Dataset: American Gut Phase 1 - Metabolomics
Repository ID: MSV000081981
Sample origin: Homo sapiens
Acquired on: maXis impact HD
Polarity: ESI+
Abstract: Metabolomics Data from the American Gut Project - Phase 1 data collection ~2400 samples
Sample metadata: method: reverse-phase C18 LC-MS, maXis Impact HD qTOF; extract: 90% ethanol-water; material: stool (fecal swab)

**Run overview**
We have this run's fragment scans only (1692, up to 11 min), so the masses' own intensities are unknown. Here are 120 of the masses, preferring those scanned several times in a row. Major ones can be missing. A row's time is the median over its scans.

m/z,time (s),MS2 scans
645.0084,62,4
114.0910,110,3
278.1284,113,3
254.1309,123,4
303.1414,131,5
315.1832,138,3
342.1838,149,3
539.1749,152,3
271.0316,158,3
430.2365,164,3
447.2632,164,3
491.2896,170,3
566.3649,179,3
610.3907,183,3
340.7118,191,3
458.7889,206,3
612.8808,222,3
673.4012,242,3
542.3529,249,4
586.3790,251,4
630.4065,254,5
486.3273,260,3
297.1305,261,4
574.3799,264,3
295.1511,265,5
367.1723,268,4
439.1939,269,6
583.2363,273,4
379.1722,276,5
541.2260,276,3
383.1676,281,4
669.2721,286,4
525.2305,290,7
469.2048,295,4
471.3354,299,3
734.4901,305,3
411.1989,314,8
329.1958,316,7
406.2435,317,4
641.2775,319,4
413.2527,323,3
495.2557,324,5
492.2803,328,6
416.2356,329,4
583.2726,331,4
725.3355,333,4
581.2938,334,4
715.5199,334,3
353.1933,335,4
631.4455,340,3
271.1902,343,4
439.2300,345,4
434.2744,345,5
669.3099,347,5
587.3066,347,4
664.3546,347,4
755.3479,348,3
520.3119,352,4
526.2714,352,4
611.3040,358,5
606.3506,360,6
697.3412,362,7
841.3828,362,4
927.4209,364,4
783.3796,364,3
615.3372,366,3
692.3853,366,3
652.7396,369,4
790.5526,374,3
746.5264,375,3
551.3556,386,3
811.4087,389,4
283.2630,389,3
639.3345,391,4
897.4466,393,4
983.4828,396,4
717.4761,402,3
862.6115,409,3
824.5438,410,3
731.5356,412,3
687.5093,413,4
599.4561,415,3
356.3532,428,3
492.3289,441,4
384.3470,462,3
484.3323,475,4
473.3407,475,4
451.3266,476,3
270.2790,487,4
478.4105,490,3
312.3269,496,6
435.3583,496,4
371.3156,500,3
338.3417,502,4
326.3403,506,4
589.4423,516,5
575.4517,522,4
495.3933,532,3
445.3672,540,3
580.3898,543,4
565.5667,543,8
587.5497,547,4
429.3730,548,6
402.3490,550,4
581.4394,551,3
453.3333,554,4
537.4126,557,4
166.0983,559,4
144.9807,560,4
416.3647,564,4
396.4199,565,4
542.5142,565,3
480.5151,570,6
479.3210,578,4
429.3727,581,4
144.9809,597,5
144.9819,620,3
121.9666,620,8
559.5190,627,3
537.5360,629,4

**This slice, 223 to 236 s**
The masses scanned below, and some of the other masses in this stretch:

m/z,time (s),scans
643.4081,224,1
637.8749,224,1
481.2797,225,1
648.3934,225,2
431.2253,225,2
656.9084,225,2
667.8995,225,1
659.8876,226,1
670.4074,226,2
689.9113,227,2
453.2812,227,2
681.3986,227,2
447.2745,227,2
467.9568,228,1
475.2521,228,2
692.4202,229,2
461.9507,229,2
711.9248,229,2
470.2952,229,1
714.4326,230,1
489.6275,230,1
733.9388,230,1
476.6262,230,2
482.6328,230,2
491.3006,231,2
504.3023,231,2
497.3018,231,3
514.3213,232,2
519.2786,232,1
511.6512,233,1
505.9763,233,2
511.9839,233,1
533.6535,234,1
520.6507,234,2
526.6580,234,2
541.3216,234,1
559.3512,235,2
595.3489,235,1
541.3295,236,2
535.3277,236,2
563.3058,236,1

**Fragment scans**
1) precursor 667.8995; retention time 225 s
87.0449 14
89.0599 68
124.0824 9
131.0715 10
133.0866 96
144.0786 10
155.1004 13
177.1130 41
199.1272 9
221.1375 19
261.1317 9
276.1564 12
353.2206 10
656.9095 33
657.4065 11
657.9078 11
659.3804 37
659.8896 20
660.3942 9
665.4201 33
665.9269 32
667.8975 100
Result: Low-mass fragments fit 89.0599 C4H9O2+, 87.0449 C4H7O2+. Formula: undetermined. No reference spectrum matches.

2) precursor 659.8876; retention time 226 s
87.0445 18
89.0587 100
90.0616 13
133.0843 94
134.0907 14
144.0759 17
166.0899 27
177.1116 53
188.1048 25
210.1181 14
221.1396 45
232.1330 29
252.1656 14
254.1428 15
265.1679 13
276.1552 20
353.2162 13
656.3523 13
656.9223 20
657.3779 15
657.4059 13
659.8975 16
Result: Low-mass fragments fit 144.0759 C5H10N3O2+, 89.0587 C4H9O2+, 87.0445 C4H7O2+. Formula: undetermined. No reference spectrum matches.

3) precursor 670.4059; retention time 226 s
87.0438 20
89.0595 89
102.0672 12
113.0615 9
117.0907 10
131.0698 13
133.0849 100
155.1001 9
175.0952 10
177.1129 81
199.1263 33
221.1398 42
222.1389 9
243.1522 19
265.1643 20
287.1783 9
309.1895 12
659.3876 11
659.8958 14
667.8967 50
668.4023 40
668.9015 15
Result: Low-mass fragments fit 89.0595 C4H9O2+, 87.0438 C4H7O2+. Formula: undetermined. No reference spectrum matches.

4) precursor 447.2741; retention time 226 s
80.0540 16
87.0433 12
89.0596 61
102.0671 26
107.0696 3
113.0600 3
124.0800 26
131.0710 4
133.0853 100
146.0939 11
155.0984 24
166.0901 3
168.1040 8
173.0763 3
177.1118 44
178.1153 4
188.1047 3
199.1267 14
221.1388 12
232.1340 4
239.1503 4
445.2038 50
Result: Ion formula probably C26H39O6+. This ion alone may not settle the call.
Peak assignments:
  m/z 87.0433 C4H7O2+

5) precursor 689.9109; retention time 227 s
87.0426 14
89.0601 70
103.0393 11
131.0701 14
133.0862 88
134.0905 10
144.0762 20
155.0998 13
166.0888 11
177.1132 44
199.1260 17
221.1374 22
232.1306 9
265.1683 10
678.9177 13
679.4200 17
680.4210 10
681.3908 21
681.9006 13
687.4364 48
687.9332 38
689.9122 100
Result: Low-mass fragments fit 144.0762 C5H10N3O2+, 103.0393 C4H7O3+, 89.0601 C4H9O2+. Formula: undetermined. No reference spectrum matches.

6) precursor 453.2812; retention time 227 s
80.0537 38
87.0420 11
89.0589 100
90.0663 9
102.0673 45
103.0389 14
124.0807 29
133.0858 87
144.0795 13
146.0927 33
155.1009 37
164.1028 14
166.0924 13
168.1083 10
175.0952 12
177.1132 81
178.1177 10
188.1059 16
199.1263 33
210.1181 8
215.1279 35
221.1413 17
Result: Low-mass fragments fit 103.0389 C4H7O3+, 89.0589 C4H9O2+. Formula: undetermined. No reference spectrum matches.

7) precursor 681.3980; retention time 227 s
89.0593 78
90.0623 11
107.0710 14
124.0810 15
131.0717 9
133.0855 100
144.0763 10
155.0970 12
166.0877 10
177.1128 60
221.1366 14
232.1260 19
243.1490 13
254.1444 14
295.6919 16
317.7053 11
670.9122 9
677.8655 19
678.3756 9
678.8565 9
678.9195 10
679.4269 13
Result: Low-mass fragments fit 107.0710 C4H11O3+, 89.0593 C4H9O2+. Formula: undetermined. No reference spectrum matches.

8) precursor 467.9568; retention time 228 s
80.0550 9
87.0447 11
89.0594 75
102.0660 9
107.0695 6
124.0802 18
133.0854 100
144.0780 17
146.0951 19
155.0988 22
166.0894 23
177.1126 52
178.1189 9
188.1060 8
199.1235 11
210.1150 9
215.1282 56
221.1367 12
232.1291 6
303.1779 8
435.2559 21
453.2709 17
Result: Low-mass fragments fit 107.0695 C4H11O3+, 89.0594 C4H9O2+, 87.0447 C4H7O2+. Formula: undetermined. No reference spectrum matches.

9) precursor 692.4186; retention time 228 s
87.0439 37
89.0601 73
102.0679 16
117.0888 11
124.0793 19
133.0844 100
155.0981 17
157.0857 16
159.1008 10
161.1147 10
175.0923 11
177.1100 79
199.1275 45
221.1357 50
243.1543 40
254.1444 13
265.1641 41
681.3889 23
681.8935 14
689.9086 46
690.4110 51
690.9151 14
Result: Ion formula probably C34H62NO13+. A better scan would help confirm this. Much of the strong signal is not assigned to this ion.

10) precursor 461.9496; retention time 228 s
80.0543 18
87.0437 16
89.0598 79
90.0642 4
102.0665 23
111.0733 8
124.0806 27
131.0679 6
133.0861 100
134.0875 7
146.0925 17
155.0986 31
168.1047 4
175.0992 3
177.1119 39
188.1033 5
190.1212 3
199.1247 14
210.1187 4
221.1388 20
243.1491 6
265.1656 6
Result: Low-mass fragments fit 89.0598 C4H9O2+, 87.0437 C4H7O2+. Formula: undetermined. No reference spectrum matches.

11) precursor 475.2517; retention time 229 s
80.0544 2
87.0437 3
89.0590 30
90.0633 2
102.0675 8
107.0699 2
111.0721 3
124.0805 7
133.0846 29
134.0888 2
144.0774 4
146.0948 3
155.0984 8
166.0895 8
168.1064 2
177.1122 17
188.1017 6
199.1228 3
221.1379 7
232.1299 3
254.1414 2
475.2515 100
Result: Likely formula C21H40O10 ([M+Na]+, ion C21H40NaO10+). This ion alone may not settle the call.
Peak assignments:
  m/z 475.2515 C21H40NaO10+ (precursor)
  m/z 221.1379 C10H21O5+
  m/z 107.0699 C4H11O3+
  m/z 89.0590 C4H9O2+
  m/z 87.0437 C4H7O2+

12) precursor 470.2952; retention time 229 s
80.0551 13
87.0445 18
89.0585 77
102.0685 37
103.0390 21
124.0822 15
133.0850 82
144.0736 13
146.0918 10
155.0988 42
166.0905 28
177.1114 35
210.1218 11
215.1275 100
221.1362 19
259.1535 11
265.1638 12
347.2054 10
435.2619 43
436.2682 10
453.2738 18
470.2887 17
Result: Elutes with scan 11, and together they fit one molecule, C21H40O10, as [M+Na]+ there and [M+NH4]+ here. The ion is then C21H44NO10+.

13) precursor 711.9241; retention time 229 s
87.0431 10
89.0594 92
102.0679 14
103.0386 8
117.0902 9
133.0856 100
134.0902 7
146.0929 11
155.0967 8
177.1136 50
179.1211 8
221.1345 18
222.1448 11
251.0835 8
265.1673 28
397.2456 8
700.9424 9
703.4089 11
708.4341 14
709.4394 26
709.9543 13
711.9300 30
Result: Low-mass fragments fit 103.0386 C4H7O3+, 89.0594 C4H9O2+, 87.0431 C4H7O2+. Formula: undetermined. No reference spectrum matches.

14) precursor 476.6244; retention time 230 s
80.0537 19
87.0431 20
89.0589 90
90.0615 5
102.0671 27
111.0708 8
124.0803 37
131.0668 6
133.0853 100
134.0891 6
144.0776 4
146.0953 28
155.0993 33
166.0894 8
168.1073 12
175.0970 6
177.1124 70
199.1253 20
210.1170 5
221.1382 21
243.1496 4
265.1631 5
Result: Low-mass fragments fit 146.0953 C10H12N+, 89.0589 C4H9O2+, 87.0431 C4H7O2+. Formula: undetermined. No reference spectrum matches.

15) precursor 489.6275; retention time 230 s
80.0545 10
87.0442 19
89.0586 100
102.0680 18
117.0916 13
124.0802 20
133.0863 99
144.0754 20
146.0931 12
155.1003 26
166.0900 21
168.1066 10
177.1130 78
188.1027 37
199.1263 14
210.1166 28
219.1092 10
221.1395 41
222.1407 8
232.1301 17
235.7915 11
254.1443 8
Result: Low-mass fragments fit 117.0916 C6H13O2+, 89.0586 C4H9O2+, 87.0442 C4H7O2+. Formula: undetermined. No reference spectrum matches.

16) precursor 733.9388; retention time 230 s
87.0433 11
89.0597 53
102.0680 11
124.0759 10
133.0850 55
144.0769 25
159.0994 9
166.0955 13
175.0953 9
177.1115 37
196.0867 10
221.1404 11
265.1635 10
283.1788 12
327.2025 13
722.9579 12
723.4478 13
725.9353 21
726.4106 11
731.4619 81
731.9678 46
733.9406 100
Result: Low-mass fragments fit 124.0759 C7H10NO+, 89.0597 C4H9O2+, 87.0433 C4H7O2+. Formula: undetermined. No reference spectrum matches.

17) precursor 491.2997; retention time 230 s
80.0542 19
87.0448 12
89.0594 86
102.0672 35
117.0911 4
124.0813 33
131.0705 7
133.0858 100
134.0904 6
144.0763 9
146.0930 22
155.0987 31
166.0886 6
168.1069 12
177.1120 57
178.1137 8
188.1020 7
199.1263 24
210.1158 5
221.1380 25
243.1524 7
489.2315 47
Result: Ion formula probably C28H43O7+. This ion alone may not settle the call.
Peak assignments:
  m/z 131.0705 C6H11O3+
  m/z 117.0911 C6H13O2+
  m/z 87.0448 C4H7O2+

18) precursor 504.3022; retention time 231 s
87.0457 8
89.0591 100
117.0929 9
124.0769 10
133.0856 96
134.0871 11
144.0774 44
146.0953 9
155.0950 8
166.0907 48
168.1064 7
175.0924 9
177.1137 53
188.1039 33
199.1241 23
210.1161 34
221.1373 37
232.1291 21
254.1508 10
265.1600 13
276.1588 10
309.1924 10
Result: Ion formula probably C21H46NO12+. A better scan would help confirm this.
Peak assignments:
  m/z 276.1588 C16H22NO3+
  m/z 221.1373 C10H21O5+
  m/z 146.0953 C10H12N+
  m/z 89.0591 C4H9O2+

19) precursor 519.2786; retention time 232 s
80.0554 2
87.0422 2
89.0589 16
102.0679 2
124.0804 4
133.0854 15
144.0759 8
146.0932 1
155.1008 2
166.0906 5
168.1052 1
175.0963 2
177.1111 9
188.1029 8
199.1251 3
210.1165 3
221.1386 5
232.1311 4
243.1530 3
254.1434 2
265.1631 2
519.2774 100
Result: Ion formula probably C25H43O11+. A better scan would help confirm this.
Ranked candidates for C25H42O11 [M+H]+:
  O=Cc1ccc(OCCOCCOCCOCCOCCOCCOCCOCCOCCO)cc1, p=0.17
  not listed, p=0.83
Peak assignments:
  m/z 519.2774 C25H43O11+ (precursor)
  m/z 265.1631 C12H25O6+
  m/z 221.1386 C10H21O5+
  m/z 175.0963 C8H15O4+
  m/z 89.0589 C4H9O2+

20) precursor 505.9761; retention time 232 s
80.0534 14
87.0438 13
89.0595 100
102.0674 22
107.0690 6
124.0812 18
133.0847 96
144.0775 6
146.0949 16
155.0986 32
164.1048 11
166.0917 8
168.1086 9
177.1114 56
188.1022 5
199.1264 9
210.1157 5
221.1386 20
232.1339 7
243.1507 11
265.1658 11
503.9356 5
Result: Low-mass fragments fit 89.0595 C4H9O2+, 87.0438 C4H7O2+. Formula: undetermined. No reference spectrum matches.

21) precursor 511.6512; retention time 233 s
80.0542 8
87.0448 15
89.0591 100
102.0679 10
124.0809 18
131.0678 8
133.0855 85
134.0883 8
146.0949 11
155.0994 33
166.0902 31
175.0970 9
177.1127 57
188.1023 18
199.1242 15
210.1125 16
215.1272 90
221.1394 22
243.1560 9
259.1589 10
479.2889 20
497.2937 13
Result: Low-mass fragments fit 89.0591 C4H9O2+, 87.0448 C4H7O2+. Formula: undetermined. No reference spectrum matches.

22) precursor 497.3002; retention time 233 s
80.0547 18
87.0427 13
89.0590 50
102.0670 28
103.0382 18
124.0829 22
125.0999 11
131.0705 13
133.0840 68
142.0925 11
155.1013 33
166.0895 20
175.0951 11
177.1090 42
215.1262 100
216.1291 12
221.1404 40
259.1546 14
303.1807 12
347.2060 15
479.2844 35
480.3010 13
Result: Low-mass fragments fit 131.0705 C6H11O3+, 103.0382 C4H7O3+, 89.0590 C4H9O2+. Formula: undetermined. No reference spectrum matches.

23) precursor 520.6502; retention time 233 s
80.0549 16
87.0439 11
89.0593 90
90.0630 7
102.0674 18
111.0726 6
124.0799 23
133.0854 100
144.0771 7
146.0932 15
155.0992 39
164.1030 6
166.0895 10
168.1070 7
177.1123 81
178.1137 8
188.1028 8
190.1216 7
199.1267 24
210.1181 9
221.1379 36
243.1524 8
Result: Low-mass fragments fit 89.0593 C4H9O2+, 87.0439 C4H7O2+. Formula: undetermined. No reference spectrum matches.

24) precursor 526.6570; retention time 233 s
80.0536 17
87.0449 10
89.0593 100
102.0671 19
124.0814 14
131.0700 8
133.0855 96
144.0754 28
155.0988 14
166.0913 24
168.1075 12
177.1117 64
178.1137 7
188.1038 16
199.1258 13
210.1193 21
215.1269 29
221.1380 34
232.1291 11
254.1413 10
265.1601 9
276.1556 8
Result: Low-mass fragments fit 89.0593 C4H9O2+, 87.0449 C4H7O2+. Formula: undetermined. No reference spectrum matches.

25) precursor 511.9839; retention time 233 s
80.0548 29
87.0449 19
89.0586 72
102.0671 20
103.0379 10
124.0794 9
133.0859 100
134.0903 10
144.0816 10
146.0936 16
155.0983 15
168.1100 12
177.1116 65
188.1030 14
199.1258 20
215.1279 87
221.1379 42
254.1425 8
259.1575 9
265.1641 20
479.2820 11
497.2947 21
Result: Low-mass fragments fit 103.0379 C4H7O3+, 89.0586 C4H9O2+. Formula: undetermined. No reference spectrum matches.

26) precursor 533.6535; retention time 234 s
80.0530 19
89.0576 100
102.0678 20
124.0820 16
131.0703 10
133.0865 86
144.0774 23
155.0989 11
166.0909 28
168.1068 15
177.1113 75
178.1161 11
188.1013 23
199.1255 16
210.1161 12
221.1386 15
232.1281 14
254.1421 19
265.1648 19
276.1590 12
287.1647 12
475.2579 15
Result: Low-mass fragments fit 131.0703 C6H11O3+. Formula: undetermined. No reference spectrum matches.

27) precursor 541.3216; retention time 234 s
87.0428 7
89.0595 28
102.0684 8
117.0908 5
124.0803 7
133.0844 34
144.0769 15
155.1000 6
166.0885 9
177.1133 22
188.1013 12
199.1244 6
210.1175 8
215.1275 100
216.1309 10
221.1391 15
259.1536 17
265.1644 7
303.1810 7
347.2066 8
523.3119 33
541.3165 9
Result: Likely formula C25H48O12 ([M+H]+, ion C25H49O12+).
Ranked candidates for C25H48O12 [M+H]+:
  O=C(O)CCCCCCCC(=O)OCCOCCOCCOCCOCCOCCOCCOCCO (in silico), p=0.17
  not listed, p=0.83
Peak assignments:
  m/z 541.3165 C25H49O12+ (precursor)
  m/z 523.3119 C25H47O11+ loss of H2O
  m/z 347.2066 C17H31O7+
  m/z 303.1810 C15H27O6+
  m/z 265.1644 C12H25O6+
  m/z 259.1536 C13H23O5+
  m/z 221.1391 C10H21O5+
  m/z 215.1275 C11H19O4+
  m/z 117.0908 C6H13O2+
  m/z 89.0595 C4H9O2+

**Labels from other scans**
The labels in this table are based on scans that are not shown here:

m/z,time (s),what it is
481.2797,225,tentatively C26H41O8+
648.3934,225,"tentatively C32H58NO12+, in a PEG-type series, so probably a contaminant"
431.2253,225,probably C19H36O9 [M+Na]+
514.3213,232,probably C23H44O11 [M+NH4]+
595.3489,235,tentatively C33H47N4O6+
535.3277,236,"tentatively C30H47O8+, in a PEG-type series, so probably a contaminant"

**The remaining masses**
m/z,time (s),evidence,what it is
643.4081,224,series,"probably a PEG-type polymer or detergent, one of a series with steps of C2H4O"
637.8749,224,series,"probably a PEG-type polymer or detergent, one of a series with steps of C2H4O"
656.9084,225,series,"probably a PEG-type polymer or detergent, one of a series with steps of C2H4O"
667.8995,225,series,"probably a PEG-type polymer or detergent, one of a series with steps of C2H4O"
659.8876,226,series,"probably a PEG-type polymer or detergent, one of a series with steps of C2H4O"
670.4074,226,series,"probably a PEG-type polymer or detergent, one of a series with steps of C2H4O"
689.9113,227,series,"probably a PEG-type polymer or detergent, one of a series with steps of C2H4O"
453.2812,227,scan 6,unknown
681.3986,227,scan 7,unknown
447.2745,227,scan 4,"tentatively C26H39O6+, in a PEG-type series, so probably a contaminant"
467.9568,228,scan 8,unknown
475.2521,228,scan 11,probably C21H40O10 [M+Na]+
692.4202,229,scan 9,"tentatively C34H62NO13+ (the spectrum may be mixed), in a PEG-type series, so probably a contaminant"
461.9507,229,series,"probably a PEG-type polymer or detergent, one of a series with steps of C2H4O"
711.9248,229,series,"probably a PEG-type polymer or detergent, one of a series with steps of C2H4O"
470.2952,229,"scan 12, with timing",probably [M+NH4]+ of the molecule that gives 475.2521 (C21H40O10)
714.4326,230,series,"probably a PEG-type polymer or detergent, one of a series with steps of C2H4O"
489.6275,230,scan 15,unknown
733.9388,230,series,"probably a PEG-type polymer or detergent, one of a series with steps of C2H4O"
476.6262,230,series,"probably a PEG-type polymer or detergent, one of a series with steps of C2H4O"
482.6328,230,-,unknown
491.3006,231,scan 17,"tentatively C28H43O7+, in a PEG-type series, so probably a contaminant"
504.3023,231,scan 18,tentatively C21H46NO12+
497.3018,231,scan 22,unknown
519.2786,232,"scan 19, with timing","tentatively C25H43O11+, though it may just be [M+Na]+ of the molecule that gives 514.3213 (C23H44O11)"
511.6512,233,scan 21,unknown
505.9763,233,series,"probably a PEG-type polymer or detergent, one of a series with steps of C2H4O"
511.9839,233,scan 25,unknown
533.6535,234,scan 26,unknown
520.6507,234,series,"probably a PEG-type polymer or detergent, one of a series with steps of C2H4O"
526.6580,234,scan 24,unknown
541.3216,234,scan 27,"probably C25H48O12 [M+H]+, in a PEG-type series, so probably a contaminant"
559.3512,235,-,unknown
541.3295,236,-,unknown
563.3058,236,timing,"probably [M+Na]+ of the molecule that gives 541.3216 (C25H48O12), in a PEG-type series, so probably a contaminant"

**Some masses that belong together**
- At 228 s, 2 masses probably come from one molecule, C21H40O10: 475.2521 [M+Na]+ and 470.2952 [M+NH4]+.
- At 234 s, 2 masses probably come from one molecule, C25H48O12, in a PEG-type series, so probably a contaminant: 541.3216 [M+H]+ and 563.3058 [M+Na]+.